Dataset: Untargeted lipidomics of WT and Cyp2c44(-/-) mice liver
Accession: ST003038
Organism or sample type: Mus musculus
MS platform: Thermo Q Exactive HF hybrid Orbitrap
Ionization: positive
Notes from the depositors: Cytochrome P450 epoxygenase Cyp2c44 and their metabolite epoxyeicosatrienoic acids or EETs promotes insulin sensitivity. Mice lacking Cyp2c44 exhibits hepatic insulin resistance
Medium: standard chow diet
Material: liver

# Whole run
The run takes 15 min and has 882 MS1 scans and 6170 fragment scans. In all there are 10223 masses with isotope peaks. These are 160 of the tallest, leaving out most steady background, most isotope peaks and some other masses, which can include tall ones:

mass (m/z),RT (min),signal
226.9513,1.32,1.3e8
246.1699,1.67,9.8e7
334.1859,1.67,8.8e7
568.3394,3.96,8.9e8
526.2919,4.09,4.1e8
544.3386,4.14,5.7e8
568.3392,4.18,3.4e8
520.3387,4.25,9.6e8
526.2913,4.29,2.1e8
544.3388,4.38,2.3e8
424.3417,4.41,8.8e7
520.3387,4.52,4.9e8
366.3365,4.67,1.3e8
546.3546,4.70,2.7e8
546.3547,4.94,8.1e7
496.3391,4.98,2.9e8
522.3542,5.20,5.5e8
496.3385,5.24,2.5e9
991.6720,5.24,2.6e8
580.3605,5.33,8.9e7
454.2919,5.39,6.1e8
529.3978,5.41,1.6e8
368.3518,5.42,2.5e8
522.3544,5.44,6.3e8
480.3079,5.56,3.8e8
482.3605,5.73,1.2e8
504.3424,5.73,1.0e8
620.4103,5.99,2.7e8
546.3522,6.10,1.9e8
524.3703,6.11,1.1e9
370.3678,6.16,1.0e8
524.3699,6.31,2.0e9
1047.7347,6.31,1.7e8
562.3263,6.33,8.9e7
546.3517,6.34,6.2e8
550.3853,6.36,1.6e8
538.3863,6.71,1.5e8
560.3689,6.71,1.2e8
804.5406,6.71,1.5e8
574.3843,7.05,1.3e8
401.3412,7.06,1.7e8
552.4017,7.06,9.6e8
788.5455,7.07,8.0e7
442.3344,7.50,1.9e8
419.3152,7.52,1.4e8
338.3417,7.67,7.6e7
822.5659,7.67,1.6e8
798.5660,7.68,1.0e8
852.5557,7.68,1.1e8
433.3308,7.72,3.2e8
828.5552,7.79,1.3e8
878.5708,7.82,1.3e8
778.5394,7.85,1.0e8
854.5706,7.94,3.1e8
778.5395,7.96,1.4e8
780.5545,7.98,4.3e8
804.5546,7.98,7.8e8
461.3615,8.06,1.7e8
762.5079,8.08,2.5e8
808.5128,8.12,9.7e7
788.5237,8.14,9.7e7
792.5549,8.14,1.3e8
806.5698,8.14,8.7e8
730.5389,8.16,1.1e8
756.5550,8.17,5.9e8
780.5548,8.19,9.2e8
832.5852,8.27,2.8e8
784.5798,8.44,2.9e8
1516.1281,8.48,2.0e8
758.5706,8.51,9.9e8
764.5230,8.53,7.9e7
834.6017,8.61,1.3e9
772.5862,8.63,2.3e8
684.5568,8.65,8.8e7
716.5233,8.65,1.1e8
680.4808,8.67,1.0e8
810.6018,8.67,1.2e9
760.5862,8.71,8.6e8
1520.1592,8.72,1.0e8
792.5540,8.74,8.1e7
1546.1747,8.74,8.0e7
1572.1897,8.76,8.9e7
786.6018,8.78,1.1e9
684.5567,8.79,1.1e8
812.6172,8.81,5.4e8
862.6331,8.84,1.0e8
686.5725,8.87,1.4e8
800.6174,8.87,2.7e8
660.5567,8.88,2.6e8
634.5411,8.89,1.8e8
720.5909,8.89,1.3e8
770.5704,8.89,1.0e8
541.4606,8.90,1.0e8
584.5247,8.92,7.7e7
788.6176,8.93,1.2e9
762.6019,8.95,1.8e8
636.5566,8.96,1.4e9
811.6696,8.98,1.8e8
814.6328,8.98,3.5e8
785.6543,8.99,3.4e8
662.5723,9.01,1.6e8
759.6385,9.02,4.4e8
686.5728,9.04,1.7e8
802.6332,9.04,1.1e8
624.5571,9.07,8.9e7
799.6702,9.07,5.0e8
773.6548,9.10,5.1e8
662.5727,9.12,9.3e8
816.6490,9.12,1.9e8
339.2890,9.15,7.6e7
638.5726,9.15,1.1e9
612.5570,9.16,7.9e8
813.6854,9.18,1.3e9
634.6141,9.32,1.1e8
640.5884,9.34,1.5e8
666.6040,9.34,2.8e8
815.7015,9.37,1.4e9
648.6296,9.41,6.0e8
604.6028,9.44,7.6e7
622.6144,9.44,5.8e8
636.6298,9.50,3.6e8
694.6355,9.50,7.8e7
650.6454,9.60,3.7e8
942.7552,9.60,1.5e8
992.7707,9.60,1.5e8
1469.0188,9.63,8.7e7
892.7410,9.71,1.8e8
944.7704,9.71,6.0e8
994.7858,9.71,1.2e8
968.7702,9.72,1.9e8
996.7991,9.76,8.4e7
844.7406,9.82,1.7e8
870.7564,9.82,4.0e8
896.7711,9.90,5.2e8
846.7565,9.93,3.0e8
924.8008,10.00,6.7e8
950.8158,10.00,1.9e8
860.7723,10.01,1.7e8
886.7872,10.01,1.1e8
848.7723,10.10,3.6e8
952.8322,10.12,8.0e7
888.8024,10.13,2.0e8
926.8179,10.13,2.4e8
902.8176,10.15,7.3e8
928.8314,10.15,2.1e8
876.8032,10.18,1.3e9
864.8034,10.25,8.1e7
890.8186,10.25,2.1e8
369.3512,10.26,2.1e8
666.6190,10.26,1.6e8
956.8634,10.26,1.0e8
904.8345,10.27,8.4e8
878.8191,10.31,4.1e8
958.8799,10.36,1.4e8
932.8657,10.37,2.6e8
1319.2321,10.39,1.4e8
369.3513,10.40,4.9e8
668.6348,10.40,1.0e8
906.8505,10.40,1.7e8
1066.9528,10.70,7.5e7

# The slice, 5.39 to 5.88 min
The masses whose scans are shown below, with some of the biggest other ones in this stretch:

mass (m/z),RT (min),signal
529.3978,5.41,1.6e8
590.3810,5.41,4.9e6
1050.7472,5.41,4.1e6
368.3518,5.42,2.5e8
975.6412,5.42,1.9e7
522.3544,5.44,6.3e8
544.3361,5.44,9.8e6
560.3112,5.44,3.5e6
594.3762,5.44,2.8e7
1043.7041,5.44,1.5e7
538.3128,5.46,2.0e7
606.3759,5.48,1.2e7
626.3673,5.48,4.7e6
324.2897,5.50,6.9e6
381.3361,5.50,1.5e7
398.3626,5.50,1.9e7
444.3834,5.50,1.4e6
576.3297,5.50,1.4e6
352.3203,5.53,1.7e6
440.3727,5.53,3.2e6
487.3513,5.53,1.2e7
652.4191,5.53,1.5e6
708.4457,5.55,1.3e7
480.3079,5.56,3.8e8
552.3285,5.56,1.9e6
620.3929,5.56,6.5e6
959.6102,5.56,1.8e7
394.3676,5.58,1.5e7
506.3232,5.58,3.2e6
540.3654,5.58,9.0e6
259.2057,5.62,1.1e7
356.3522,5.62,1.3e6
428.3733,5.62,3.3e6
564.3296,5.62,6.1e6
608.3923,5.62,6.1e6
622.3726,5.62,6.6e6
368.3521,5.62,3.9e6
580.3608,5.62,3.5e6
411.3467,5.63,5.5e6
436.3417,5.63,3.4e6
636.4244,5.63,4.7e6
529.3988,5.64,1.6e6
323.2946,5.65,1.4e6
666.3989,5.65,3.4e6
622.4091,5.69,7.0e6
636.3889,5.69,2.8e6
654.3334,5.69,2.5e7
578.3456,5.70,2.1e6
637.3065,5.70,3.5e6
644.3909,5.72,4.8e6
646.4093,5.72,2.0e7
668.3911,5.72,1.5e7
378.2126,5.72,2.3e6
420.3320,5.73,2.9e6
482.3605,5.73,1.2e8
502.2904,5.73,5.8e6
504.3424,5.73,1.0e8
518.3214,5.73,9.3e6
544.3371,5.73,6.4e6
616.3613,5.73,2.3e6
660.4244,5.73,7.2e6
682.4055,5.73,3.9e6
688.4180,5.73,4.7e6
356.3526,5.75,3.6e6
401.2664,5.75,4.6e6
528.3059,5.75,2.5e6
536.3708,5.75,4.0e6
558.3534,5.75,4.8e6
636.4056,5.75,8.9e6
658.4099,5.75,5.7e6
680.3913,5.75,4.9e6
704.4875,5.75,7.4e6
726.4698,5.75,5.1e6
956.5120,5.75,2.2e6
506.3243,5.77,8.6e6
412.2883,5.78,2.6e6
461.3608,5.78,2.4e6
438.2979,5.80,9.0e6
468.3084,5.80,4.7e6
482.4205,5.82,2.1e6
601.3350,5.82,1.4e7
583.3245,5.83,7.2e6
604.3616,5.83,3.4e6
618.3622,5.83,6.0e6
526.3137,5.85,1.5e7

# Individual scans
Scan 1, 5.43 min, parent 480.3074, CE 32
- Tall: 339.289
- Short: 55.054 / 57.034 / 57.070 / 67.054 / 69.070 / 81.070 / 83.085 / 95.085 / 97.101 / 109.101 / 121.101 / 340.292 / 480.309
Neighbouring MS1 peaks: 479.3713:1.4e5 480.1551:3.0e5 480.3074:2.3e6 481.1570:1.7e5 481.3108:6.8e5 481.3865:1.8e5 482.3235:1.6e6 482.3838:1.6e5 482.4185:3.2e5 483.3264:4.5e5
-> Lipid: LPE 18:1 (C23H46NO7P, [M+H]+). The chain is known only by its carbons and double bonds.
Peak assignments: 480.309 C23H47NO7P+ (precursor); 339.289 C21H39O3+; 95.085 C7H11+; 83.085 C6H11+; 81.070 C6H9+; 69.070 C5H9+; 55.054 C4H7+

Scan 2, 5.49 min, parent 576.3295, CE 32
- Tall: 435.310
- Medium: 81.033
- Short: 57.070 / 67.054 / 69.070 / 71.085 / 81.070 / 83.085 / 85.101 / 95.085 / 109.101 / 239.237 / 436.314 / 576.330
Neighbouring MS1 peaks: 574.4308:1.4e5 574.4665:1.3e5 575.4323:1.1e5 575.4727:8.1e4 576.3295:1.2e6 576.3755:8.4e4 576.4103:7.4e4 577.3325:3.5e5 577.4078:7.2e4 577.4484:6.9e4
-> Ion formula C28H51NO9P+; adduct and structure open. Class: Glycerophospholipids.
Peak assignments: 576.330 C28H51NO9P+ (precursor); 435.310 C26H43O5+; 95.085 C7H11+; 85.101 C6H13+; 81.070 C6H9+; 81.033 C5H5O+; 71.085 C5H11+; 57.070 C4H9+

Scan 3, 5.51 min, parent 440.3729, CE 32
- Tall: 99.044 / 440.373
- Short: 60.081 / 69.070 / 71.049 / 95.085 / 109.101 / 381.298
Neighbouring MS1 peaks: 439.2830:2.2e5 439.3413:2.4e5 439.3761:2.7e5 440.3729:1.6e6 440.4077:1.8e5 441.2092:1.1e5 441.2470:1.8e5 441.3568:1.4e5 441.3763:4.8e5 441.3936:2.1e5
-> Ion formula C26H50NO4+; adduct and structure open. Class: Fatty Acyls.
Peak assignments: 440.373 C26H50NO4+ (precursor); 99.044 C5H7O2+; 71.049 C4H7O+; 60.081 C3H10N+

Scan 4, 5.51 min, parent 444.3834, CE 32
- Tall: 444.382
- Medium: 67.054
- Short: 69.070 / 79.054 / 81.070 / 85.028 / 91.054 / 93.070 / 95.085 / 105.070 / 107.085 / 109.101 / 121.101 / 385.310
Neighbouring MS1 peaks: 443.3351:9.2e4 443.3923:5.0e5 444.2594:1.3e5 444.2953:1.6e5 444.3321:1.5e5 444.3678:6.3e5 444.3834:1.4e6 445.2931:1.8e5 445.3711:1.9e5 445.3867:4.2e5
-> Ion formula C29H50NO2+; adduct and structure open.
Peak assignments: 444.382 C29H50NO2+ (precursor); 385.310 C26H41O2+ (C3H9N lost); 109.101 C8H13+; 107.085 C8H11+; 105.070 C8H9+; 95.085 C7H11+; 93.070 C7H9+; 91.054 C7H7+; 85.028 C4H5O2+; 81.070 C6H9+; 79.054 C6H7+; 69.070 C5H9+; 67.054 C5H7+

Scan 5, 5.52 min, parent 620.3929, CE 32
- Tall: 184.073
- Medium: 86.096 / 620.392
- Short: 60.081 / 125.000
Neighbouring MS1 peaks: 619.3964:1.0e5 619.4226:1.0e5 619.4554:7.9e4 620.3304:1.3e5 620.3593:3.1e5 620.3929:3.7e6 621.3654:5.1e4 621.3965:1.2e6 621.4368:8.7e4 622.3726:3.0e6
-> Ion formula C31H59NO9P+; adduct and structure open. Class: Glycerophospholipids.
Peak assignments: 620.392 C31H59NO9P+ (precursor); 184.073 C5H15NO4P+; 125.000 C2H6O4P+; 86.096 C5H12N+; 60.081 C3H10N+

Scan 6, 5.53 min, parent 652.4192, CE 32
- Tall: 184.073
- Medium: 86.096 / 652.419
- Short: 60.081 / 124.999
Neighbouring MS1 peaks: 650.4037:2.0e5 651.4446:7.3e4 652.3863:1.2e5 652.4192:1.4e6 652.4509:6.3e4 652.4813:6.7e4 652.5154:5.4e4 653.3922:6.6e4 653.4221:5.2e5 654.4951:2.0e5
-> Ion formula C32H63NO10P+; adduct and structure open. Class: Glycerophospholipids.
Peak assignments: 652.419 C32H63NO10P+ (precursor); 184.073 C5H15NO4P+; 124.999 C2H6O4P+; 86.096 C5H12N+

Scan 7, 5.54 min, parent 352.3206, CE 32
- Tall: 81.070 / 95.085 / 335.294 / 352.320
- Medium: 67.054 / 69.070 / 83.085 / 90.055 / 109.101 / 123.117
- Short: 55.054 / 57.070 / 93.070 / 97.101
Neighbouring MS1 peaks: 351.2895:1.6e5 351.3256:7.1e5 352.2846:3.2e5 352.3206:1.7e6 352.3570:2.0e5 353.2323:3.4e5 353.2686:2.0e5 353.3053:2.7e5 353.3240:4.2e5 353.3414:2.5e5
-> Ion formula C22H42NO2+; adduct and structure open. Class: Fatty Acyls.
Peak assignments: 352.320 C22H42NO2+ (precursor); 335.294 C22H39O2+ (NH3 lost); 109.101 C8H13+; 97.101 C7H13+; 95.085 C7H11+; 93.070 C7H9+; 83.085 C6H11+; 81.070 C6H9+; 69.070 C5H9+; 67.054 C5H7+; 57.070 C4H9+; 55.054 C4H7+

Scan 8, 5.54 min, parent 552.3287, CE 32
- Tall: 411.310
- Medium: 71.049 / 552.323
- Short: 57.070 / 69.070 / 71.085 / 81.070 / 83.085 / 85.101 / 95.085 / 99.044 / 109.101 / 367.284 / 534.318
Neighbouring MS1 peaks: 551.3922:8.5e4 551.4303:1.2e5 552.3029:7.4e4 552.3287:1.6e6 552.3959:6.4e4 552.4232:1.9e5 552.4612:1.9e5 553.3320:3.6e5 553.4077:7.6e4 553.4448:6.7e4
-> Ion formula C26H51NO9P+; adduct and structure open. Class: Glycerophospholipids.
Peak assignments: 552.323 C26H51NO9P+ (precursor); 534.318 C26H49NO8P+ (H2O lost); 411.310 C24H43O5+; 367.284 C22H39O4+; 109.101 C8H13+; 99.044 C5H7O2+; 95.085 C7H11+; 83.085 C6H11+; 81.070 C6H9+; 71.085 C5H11+; 71.049 C4H7O+; 69.070 C5H9+; 57.070 C4H9+

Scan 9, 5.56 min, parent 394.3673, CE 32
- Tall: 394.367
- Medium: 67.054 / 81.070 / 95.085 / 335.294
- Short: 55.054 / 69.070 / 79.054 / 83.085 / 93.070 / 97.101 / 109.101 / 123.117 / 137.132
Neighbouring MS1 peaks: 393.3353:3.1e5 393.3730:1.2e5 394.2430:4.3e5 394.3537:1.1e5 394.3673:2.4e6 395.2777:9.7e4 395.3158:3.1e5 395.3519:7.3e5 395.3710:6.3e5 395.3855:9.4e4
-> Ion C25H48NO2+, likely [M]+ of C25H48NO2; structure open.
Peak assignments: 394.367 C25H48NO2+ (precursor); 335.294 C22H39O2+ (C3H9N lost); 137.132 C10H17+; 109.101 C8H13+; 97.101 C7H13+; 95.085 C7H11+; 93.070 C7H9+; 83.085 C6H11+; 81.070 C6H9+; 79.054 C6H7+; 69.070 C5H9+; 67.054 C5H7+; 55.054 C4H7+

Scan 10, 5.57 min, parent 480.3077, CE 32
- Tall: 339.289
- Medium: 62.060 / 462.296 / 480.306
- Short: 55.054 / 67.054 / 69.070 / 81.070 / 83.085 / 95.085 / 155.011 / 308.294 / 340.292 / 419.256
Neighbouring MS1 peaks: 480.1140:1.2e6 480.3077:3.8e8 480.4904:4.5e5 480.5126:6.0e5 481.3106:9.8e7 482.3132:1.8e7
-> LPE 18:1, C23H46NO7P, [M+H]+; lysophosphatidylethanolamine by its class-specific fragments.
Peak assignments: 480.306 C23H47NO7P+ (precursor); 462.296 C23H45NO6P+ (H2O lost); 419.256 C21H40O6P+ (C2H7NO lost); 339.289 C21H39O3+; 308.294 C20H38NO+; 155.011 C3H8O5P+; 95.085 C7H11+; 83.085 C6H11+; 81.070 C6H9+; 69.070 C5H9+; 62.060 C2H8NO+; 55.054 C4H7+

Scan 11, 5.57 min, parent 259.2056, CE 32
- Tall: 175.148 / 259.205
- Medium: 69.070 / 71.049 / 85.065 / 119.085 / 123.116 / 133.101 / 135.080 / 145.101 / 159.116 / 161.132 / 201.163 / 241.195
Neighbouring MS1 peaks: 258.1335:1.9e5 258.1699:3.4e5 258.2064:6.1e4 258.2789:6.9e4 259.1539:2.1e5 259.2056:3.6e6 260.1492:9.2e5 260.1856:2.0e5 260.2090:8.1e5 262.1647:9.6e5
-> Ion formula C18H27O+; adduct and structure open. Class: Prenol lipids.
Peak assignments: 259.205 C18H27O+ (precursor); 241.195 C18H25+ (H2O lost); 201.163 C15H21+ (C3H6O lost); 175.148 C13H19+ (C5H8O lost); 161.132 C12H17+ (C6H10O lost); 159.116 C12H15+; 145.101 C11H13+; 135.080 C9H11O+; 133.101 C10H13+; 119.085 C9H11+; 85.065 C5H9O+; 71.049 C4H7O+; 69.070 C5H9+

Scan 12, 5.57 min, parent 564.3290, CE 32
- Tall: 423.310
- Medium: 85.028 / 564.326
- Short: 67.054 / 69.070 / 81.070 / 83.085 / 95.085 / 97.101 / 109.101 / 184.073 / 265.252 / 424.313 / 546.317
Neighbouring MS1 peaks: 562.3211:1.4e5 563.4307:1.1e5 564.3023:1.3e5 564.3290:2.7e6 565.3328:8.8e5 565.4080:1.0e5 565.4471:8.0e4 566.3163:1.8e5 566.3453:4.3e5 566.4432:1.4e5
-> Ion formula C27H51NO9P+; adduct and structure open. Class: Glycerophospholipids.
Peak assignments: 564.326 C27H51NO9P+ (precursor); 546.317 C27H49NO8P+ (H2O lost); 423.310 C25H43O5+; 184.073 C5H15NO4P+; 109.101 C8H13+; 95.085 C7H11+; 85.028 C4H5O2+; 83.085 C6H11+; 81.070 C6H9+; 69.070 C5H9+

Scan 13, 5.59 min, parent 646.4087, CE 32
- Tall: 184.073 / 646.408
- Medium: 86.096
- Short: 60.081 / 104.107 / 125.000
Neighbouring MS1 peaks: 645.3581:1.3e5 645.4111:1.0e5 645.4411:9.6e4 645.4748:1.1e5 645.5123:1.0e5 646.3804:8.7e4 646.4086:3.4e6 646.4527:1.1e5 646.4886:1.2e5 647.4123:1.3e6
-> Best ion formula, uncertain: C33H61NO9P+.
Peak assignments: 646.408 C33H61NO9P+ (precursor); 184.073 C5H15NO4P+; 125.000 C2H6O4P+; 86.096 C5H12N+; 60.081 C3H10N+

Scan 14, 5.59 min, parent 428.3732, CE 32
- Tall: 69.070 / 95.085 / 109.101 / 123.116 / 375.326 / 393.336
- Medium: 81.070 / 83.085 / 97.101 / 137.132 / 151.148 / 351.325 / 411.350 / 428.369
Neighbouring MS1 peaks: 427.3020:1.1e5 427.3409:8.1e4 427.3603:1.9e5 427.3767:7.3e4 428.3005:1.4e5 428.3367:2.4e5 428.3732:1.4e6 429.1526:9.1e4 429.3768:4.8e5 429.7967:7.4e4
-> Ion C25H50NO4+, likely [M+NH4]+ of C25H46O4; structure open.
Chance of each structure for C25H46O4 [M+NH4]+: CCCCCCCCCCCCCCCCCC1(C)CC2(C)OC(=O)CC2OO1 (in silico) (0.09); CCC1OC(=O)C(C)C(C)C(C)C(C)C(C)(C)CC(C)C(=O)C(C)C(O)C1(C)C (0.04); other (0.87)
Peak assignments: 428.369 C25H50NO4+ (precursor); 393.336 C25H45O3+ (H2O + NH3 lost); 375.326 C25H43O2+ (2 H2O + NH3 lost); 351.325 C23H43O2+ (C2H7NO2 lost); 151.148 C11H19+; 137.132 C10H17+; 109.101 C8H13+; 97.101 C7H13+; 95.085 C7H11+; 83.085 C6H11+; 81.070 C6H9+; 69.070 C5H9+

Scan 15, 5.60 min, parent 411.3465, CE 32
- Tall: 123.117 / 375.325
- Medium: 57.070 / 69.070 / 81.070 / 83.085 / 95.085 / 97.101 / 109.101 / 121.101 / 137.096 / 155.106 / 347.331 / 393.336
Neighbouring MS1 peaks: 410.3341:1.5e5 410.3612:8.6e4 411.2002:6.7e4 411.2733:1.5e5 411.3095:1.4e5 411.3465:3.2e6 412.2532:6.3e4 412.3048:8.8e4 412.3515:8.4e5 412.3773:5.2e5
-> Elutes with scan 14, and the two masses fit one molecule, C25H46O4, as [M+NH4]+ there and [M+H]+ here. So this ion is probably C25H47O4+.
Peak assignments: 393.336 C25H45O3+ (H2O lost); 375.325 C25H43O2+ (2 H2O lost); 347.331 C24H43O+ (CH2O2 + H2O lost); 155.106 C9H15O2+; 137.096 C9H13O+; 109.101 C8H13+; 97.101 C7H13+; 95.085 C7H11+; 83.085 C6H11+; 81.070 C6H9+; 69.070 C5H9+; 57.070 C4H9+

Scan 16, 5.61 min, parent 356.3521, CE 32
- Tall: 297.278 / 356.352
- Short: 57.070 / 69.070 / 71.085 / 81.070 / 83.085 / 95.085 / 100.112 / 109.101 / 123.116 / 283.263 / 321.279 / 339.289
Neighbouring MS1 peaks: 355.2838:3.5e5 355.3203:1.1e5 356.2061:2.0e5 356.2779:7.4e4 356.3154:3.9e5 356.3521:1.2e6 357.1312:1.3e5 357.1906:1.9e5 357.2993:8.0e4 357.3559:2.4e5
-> Best ion formula, uncertain: C22H46NO2+.
Peak assignments: 356.352 C22H46NO2+ (precursor); 297.278 C19H37O2+ (C3H9N lost); 283.263 C18H35O2+ (C4H11N lost); 109.101 C8H13+; 100.112 C6H14N+; 95.085 C7H11+; 83.085 C6H11+; 81.070 C6H9+; 71.085 C5H11+; 69.070 C5H9+; 57.070 C4H9+

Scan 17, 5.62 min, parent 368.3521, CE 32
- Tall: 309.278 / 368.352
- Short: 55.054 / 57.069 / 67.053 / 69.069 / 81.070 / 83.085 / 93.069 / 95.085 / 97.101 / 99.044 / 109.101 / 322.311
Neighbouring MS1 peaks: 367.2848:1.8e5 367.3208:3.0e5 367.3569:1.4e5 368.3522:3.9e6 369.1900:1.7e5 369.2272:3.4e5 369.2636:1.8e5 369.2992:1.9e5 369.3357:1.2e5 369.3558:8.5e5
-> Tentatively the lipid FA 18:1 ester of choline (C23H46NO2, [M]+).
Peak assignments: 368.352 C23H46NO2+ (precursor); 322.311 C21H40NO+ (C2H6O lost); 309.278 C20H37O2+ (C3H9N lost); 109.101 C8H13+; 99.044 C5H7O2+; 95.085 C7H11+; 83.085 C6H11+; 81.070 C6H9+; 69.069 C5H9+; 67.053 C5H7+; 55.054 C4H7+

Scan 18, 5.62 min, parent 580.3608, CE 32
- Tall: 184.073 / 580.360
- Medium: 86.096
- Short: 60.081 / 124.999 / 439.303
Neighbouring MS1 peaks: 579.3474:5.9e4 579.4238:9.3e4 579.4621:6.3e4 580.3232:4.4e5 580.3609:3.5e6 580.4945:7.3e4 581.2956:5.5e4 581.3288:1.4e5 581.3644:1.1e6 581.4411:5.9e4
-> Ion C28H55NO9P+, likely [M+H]+ of C28H54NO9P; structure open. Class: Glycerophospholipids.
Peak assignments: 580.360 C28H55NO9P+ (precursor); 439.303 C25H43O6+; 184.073 C5H15NO4P+; 124.999 C2H6O4P+; 86.096 C5H12N+; 60.081 C3H10N+

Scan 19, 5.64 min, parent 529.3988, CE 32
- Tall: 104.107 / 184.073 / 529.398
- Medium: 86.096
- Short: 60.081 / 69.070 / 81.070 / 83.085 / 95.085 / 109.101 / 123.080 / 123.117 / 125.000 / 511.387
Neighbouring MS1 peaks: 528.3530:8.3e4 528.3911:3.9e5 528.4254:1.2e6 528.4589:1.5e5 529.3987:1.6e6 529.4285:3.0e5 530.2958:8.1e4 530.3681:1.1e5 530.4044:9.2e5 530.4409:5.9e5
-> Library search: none. Ranked ion formulas (unconfirmed): C32H53N2O4+, score 0.65; C25H58N2O7P+, score 0.31. The first would be C32H52N2O4 as [M+H]+. Under C32H53N2O4+: assigned product ions: 511.387 C32H51N2O3+, 109.101 C8H13+, 104.107 C5H14NO+, 95.085 C7H11+, 86.096 C5H12N+, 83.085 C6H11+, 69.070 C5H9+, 60.081 C3H10N+. Neutral losses: H2O to 511.387.

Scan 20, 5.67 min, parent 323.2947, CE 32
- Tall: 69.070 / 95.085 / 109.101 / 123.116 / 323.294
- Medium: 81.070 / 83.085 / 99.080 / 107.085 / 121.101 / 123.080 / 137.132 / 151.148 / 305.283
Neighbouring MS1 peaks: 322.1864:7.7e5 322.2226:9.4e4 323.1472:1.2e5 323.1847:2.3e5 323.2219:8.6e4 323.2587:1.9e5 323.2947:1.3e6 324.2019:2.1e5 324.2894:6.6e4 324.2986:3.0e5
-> Ion formula C21H39O2+; adduct and structure open.
Peak assignments: 323.294 C21H39O2+ (precursor); 305.283 C21H37O+ (H2O lost); 151.148 C11H19+; 137.132 C10H17+; 109.101 C8H13+; 107.085 C8H11+; 99.080 C6H11O+; 95.085 C7H11+; 83.085 C6H11+; 81.070 C6H9+; 69.070 C5H9+

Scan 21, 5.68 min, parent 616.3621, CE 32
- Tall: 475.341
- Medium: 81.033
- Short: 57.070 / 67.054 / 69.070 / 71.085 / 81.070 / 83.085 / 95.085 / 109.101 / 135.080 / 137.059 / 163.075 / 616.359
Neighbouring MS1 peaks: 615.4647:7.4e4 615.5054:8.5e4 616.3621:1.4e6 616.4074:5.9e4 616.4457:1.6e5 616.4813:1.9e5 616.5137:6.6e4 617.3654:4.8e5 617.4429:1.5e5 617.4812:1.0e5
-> Ion formula C31H55NO9P+; adduct and structure open. Class: Glycerophospholipids.
Peak assignments: 616.359 C31H55NO9P+ (precursor); 475.341 C29H47O5+; 163.075 C10H11O2+; 137.059 C8H9O2+; 135.080 C9H11O+; 109.101 C8H13+; 95.085 C7H11+; 83.085 C6H11+; 81.070 C6H9+; 81.033 C5H5O+; 71.085 C5H11+; 69.070 C5H9+; 67.054 C5H7+; 57.070 C4H9+

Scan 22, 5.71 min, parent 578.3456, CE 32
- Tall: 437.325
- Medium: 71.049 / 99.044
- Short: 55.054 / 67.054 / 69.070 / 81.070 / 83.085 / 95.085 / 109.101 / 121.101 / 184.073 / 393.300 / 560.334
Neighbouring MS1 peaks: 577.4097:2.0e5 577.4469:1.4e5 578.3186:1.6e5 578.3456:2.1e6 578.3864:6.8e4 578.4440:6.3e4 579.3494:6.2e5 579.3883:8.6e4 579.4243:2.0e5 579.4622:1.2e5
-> Ion formula C28H53NO9P+; adduct and structure open. Class: Glycerophospholipids.
Peak assignments: 560.334 C28H51NO8P+ (H2O lost); 437.325 C26H45O5+; 393.300 C24H41O4+; 184.073 C5H15NO4P+; 109.101 C8H13+; 99.044 C5H7O2+; 95.085 C7H11+; 83.085 C6H11+; 81.070 C6H9+; 71.049 C4H7O+; 69.070 C5H9+; 67.054 C5H7+

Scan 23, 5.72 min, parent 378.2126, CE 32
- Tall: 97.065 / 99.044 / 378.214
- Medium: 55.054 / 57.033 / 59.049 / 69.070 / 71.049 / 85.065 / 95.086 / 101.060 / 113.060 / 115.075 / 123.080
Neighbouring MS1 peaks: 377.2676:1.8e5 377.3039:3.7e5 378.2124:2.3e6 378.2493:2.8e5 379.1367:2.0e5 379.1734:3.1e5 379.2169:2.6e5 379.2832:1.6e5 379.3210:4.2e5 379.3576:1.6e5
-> Ion C17H32NO8+, likely [M+NH4]+ of C17H28O8; structure open. A better scan would help confirm this.
Peak assignments: 378.214 C17H32NO8+ (precursor); 115.075 C6H11O2+; 113.060 C6H9O2+; 101.060 C5H9O2+; 99.044 C5H7O2+; 97.065 C6H9O+; 95.086 C7H11+; 85.065 C5H9O+; 71.049 C4H7O+; 69.070 C5H9+; 59.049 C3H7O+; 57.033 C3H5O+; 55.054 C4H7+

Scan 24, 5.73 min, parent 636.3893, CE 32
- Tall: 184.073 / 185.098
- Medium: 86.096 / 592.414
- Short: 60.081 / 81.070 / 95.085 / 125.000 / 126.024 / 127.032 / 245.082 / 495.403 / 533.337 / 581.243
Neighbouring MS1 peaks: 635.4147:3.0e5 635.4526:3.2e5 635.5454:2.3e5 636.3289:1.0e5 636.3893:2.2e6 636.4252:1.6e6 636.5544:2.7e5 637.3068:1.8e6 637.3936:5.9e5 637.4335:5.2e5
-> Ion C31H59NO10P+, likely [M+H]+ of C31H58NO10P; structure open. Class: Glycerophospholipids.
Peak assignments: 495.403 C30H55O5+; 184.073 C5H15NO4P+; 125.000 C2H6O4P+; 86.096 C5H12N+; 60.081 C3H10N+

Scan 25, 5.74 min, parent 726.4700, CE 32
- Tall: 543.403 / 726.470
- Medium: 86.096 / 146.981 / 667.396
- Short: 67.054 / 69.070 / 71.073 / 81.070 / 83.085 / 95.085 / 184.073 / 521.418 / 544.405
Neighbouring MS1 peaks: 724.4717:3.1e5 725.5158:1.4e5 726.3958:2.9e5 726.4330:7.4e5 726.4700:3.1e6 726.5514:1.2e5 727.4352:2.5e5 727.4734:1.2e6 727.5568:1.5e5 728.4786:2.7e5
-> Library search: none. Ranked ion formulas (unconfirmed): C37H70NNaO9P+, score 0.14. Neutral losses: C3H9N to 667.396. By mass alone: 95.085 C7H11+, 86.096 C5H12N+, 83.085 C6H11+, 81.070 C6H9+, 69.070 C5H9+, 67.054 C5H7+.

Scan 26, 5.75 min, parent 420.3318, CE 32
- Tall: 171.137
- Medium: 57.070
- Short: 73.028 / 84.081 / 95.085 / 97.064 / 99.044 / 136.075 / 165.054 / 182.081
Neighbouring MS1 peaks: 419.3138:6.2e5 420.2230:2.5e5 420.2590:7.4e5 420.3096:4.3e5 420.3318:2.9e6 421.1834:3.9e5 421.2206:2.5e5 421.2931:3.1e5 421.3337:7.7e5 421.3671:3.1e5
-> Ion formula C22H46NO6+; adduct and structure open.
Peak assignments: 182.081 C9H12NO3+; 171.137 C10H19O2+; 57.070 C4H9+

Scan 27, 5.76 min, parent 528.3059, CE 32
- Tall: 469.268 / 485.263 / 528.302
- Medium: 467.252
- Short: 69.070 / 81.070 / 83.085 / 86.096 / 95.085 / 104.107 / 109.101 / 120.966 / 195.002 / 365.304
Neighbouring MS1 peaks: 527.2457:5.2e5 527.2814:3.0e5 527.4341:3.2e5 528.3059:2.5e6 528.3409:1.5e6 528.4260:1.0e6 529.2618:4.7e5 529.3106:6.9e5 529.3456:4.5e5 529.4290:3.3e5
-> Tentatively the lipid LPE 20:2 (C25H48NO7P, [M+Na]+). The spectrum may be mixed.
Peak assignments: 528.302 C25H48NNaO7P+ (precursor); 485.263 C23H43NaO7P+ (C2H5N lost); 467.252 C23H41NaO6P+ (C2H7NO lost); 195.002 C3H9NaO6P+; 109.101 C8H13+; 104.107 C5H14NO+; 95.085 C7H11+; 86.096 C5H12N+; 83.085 C6H11+; 81.070 C6H9+; 69.070 C5H9+

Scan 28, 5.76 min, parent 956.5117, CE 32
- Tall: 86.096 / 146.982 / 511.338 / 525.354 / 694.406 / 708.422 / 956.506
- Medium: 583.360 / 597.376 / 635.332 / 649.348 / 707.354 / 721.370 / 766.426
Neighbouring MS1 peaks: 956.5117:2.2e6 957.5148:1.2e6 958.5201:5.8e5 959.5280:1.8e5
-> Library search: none. Formula: undetermined. By mass alone: 86.096 C5H12N+.

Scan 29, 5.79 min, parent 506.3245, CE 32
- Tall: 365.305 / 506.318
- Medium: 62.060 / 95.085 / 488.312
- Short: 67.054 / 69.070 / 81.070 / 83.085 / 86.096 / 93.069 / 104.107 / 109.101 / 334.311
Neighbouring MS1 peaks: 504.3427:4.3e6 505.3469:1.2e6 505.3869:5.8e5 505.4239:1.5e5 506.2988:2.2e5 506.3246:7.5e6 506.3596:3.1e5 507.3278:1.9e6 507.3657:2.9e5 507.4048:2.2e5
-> Comes out with scan 27, and the two masses fit one molecule, C25H48NO7P, as [M+Na]+ there and [M+H]+ here. lysophosphatidylethanolamine; LPE 20:2; C25H48NO7P; [M+H]+.
Peak assignments: 506.318 C25H49NO7P+ (precursor); 488.312 C25H47NO6P+ (H2O lost); 365.305 C23H41O3+; 334.311 C22H40NO+; 109.101 C8H13+; 95.085 C7H11+; 93.069 C7H9+; 83.085 C6H11+; 81.070 C6H9+; 69.070 C5H9+; 67.054 C5H7+; 62.060 C2H8NO+

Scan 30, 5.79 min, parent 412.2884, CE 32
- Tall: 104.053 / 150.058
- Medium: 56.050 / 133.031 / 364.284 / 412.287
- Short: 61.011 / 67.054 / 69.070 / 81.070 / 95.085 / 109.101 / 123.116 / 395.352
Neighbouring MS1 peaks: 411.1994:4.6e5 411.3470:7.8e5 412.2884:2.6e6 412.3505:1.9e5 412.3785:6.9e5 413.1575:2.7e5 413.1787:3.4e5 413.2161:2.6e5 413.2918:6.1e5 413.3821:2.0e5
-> FA 18:2 amide of methionine, C23H41NO3S, [M+H]+ (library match). Class: N-acyl amide.
Peak assignments: 412.287 C23H42NO3S+ (precursor); 364.284 C22H38NO3+ (CH4S lost); 150.058 C5H12NO2S+; 133.031 C5H9O2S+; 109.101 C8H13+; 104.053 C4H10NS+; 95.085 C7H11+; 81.070 C6H9+; 69.070 C5H9+; 67.054 C5H7+; 61.011 C2H5S+; 56.050 C3H6N+

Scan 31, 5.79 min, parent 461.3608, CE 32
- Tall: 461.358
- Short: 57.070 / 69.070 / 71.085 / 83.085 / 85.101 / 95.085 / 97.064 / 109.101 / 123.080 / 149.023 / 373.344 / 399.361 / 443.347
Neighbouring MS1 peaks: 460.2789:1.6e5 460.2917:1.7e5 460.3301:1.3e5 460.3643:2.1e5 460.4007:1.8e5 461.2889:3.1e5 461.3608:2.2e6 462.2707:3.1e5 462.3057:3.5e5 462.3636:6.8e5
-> Ion C27H50NaO4+, likely [M+Na]+ of C27H50O4; structure open.
Peak assignments: 461.358 C27H50NaO4+ (precursor); 443.347 C27H48NaO3+ (H2O lost); 399.361 C26H48NaO+ (CH2O3 lost); 109.101 C8H13+; 97.064 C6H9O+; 95.085 C7H11+; 85.101 C6H13+; 83.085 C6H11+; 71.085 C5H11+; 69.070 C5H9+; 57.070 C4H9+

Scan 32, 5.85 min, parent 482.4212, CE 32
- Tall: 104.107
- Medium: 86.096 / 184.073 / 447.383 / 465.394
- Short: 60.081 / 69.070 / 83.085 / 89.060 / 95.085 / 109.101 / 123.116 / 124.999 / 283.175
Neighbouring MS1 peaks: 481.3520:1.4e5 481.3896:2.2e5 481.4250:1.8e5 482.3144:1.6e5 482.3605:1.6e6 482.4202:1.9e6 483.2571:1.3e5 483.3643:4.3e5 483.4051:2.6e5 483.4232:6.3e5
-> Ion formula C29H56NO4+; adduct and structure open.
Peak assignments: 465.394 C29H53O4+ (NH3 lost); 447.383 C29H51O3+ (H2O + NH3 lost); 109.101 C8H13+; 95.085 C7H11+; 83.085 C6H11+; 69.070 C5H9+

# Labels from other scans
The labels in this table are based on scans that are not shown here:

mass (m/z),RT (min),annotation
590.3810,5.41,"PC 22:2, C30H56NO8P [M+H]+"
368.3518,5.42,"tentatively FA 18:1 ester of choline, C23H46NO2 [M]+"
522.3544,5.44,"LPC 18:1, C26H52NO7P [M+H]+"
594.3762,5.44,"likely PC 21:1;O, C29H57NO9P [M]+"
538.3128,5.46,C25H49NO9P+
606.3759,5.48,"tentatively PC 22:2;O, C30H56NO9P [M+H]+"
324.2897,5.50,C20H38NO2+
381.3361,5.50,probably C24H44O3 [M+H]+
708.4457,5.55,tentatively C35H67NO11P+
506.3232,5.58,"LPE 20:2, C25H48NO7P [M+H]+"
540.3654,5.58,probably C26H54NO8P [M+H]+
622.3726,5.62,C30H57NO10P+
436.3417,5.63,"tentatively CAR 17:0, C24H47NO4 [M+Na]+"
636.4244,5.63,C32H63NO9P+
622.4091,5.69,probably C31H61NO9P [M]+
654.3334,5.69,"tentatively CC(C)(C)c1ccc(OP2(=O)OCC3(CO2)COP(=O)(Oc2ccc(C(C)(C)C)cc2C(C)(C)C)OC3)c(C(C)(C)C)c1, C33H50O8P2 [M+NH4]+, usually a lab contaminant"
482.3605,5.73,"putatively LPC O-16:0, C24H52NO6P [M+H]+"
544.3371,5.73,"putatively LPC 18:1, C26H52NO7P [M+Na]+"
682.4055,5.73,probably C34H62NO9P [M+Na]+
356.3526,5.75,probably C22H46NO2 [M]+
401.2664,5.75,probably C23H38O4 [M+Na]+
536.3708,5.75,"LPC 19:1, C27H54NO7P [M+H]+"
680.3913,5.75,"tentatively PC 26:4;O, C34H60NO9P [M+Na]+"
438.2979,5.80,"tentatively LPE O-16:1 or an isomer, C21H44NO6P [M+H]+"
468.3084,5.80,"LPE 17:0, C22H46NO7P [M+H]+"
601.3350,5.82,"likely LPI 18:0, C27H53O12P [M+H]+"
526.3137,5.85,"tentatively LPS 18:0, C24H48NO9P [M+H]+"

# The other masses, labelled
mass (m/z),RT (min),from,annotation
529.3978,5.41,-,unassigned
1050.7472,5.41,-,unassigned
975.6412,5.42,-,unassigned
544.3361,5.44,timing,probably [M+Na]+ of the molecule that gives 522.3544 (LPC 18:1)
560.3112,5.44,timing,probably [M+K]+ of the molecule that gives 522.3544 (LPC 18:1)
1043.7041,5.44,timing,probably [2M+H]+ of the molecule that gives 522.3544 (LPC 18:1)
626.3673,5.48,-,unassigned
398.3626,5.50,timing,probably [M+NH4]+ of the molecule that gives 381.3361 (C24H44O3)
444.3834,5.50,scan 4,C29H50NO2+
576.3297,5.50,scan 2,C28H51NO9P+
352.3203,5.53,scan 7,C22H42NO2+
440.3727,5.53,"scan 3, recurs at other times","C26H50NO4+ (perhaps background, or a peak's tail)"
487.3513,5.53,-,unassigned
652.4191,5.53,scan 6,C32H63NO10P+
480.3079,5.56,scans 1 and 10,"LPE 18:1, C23H46NO7P [M+H]+"
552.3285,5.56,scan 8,C26H51NO9P+
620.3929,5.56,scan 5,C31H59NO9P+
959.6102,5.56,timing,probably [2M+H]+ of the molecule that gives 480.3079 (LPE 18:1)
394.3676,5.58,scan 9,probably C25H48NO2 [M]+
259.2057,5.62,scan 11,C18H27O+
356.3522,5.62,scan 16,tentatively C22H46NO2+
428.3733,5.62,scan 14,probably C25H46O4 [M+NH4]+
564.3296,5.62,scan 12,C27H51NO9P+
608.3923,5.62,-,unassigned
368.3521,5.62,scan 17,"tentatively FA 18:1 ester of choline, C23H46NO2 [M]+"
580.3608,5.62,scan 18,probably C28H54NO9P [M+H]+
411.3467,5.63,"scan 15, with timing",probably [M+H]+ of the molecule that gives 428.3733 (C25H46O4)
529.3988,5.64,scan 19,unassigned
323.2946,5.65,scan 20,C21H39O2+
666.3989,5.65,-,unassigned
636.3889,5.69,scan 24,probably C31H58NO10P [M+H]+
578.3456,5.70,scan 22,C28H53NO9P+
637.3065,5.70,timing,"probably [M+H]+ of the molecule that gives 654.3334 (C33H50O8P2), usually a lab contaminant"
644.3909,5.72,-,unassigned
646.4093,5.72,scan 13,tentatively C33H61NO9P+
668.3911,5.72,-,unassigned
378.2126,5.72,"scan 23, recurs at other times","probably C17H28O8 [M+NH4]+ (perhaps background, or a peak's tail)"
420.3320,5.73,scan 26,C22H46NO6+
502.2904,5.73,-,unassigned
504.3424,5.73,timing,probably [M+Na]+ of the molecule that gives 482.3605 (putatively LPC O-16:0)
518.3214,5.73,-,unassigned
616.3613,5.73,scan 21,C31H55NO9P+
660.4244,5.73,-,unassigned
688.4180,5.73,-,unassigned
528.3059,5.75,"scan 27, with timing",probably [M+Na]+ of the molecule that gives 506.3243 (LPE 20:2)
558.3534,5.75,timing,probably [M+Na]+ of the molecule that gives 536.3708 (LPC 19:1)
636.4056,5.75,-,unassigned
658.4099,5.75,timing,probably [M+H]+ of the molecule that gives 680.3913 (tentatively PC 26:4;O)
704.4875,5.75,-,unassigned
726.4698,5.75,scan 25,unassigned
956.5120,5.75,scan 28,unassigned
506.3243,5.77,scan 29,"LPE 20:2, C25H48NO7P [M+H]+"
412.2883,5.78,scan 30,"putatively FA 18:2 amide of methionine, C23H41NO3S [M+H]+"
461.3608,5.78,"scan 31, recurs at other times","probably C27H50O4 [M+Na]+ (perhaps background, or a peak's tail)"
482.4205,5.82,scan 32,C29H56NO4+
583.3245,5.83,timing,probably [M+H-H2O]+ of the molecule that gives 601.3350 (likely LPI 18:0)
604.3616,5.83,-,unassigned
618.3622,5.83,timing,probably [M+NH4]+ of the molecule that gives 601.3350 (likely LPI 18:0)

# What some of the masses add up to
- At 5.44 min, 4 masses probably come from one molecule, LPC 18:1 (C26H52NO7P): 522.3544 [M+H]+, 544.3361 [M+Na]+, 560.3112 [M+K]+ and 1043.7041 [2M+H]+.
- At 5.50 min, 2 masses probably come from one molecule, C24H44O3: 381.3361 [M+H]+ and 398.3626 [M+NH4]+.
- At 5.56 min, 2 masses probably come from one molecule, LPE 18:1 (C23H46NO7P): 480.3079 [M+H]+ and 959.6102 [2M+H]+.
- At 5.62 min, 2 masses probably come from one molecule, C25H46O4: 428.3733 [M+NH4]+ and 411.3467 [M+H]+.
- At 5.69 min, 2 masses probably come from one molecule, tentatively CC(C)(C)c1ccc(OP2(=O)OCC3(CO2)COP(=O)(Oc2ccc(C(C)(C)C)cc2C(C)(C)C)OC3)c(C(C)(C)C)c1 (C33H50O8P2), usually a lab contaminant: 654.3334 [M+NH4]+ and 637.3065 [M+H]+.
- At 5.73 min, 2 masses probably come from one molecule, putatively LPC O-16:0 (C24H52NO6P): 482.3605 [M+H]+ and 504.3424 [M+Na]+.
- At 5.75 min, 2 masses probably come from one molecule, LPC 19:1 (C27H54NO7P): 536.3708 [M+H]+ and 558.3534 [M+Na]+.
- At 5.75 min, 2 masses probably come from one molecule, tentatively PC 26:4;O (C34H60NO9P): 680.3913 [M+Na]+ and 658.4099 [M+H]+.
- At 5.77 min, 2 masses probably come from one molecule, LPE 20:2 (C25H48NO7P): 506.3243 [M+H]+ and 528.3059 [M+Na]+.
- At 5.82 min, 3 masses probably come from one molecule, likely LPI 18:0 (C27H53O12P): 601.3350 [M+H]+, 618.3622 [M+NH4]+ and 583.3245 [M+H-H2O]+.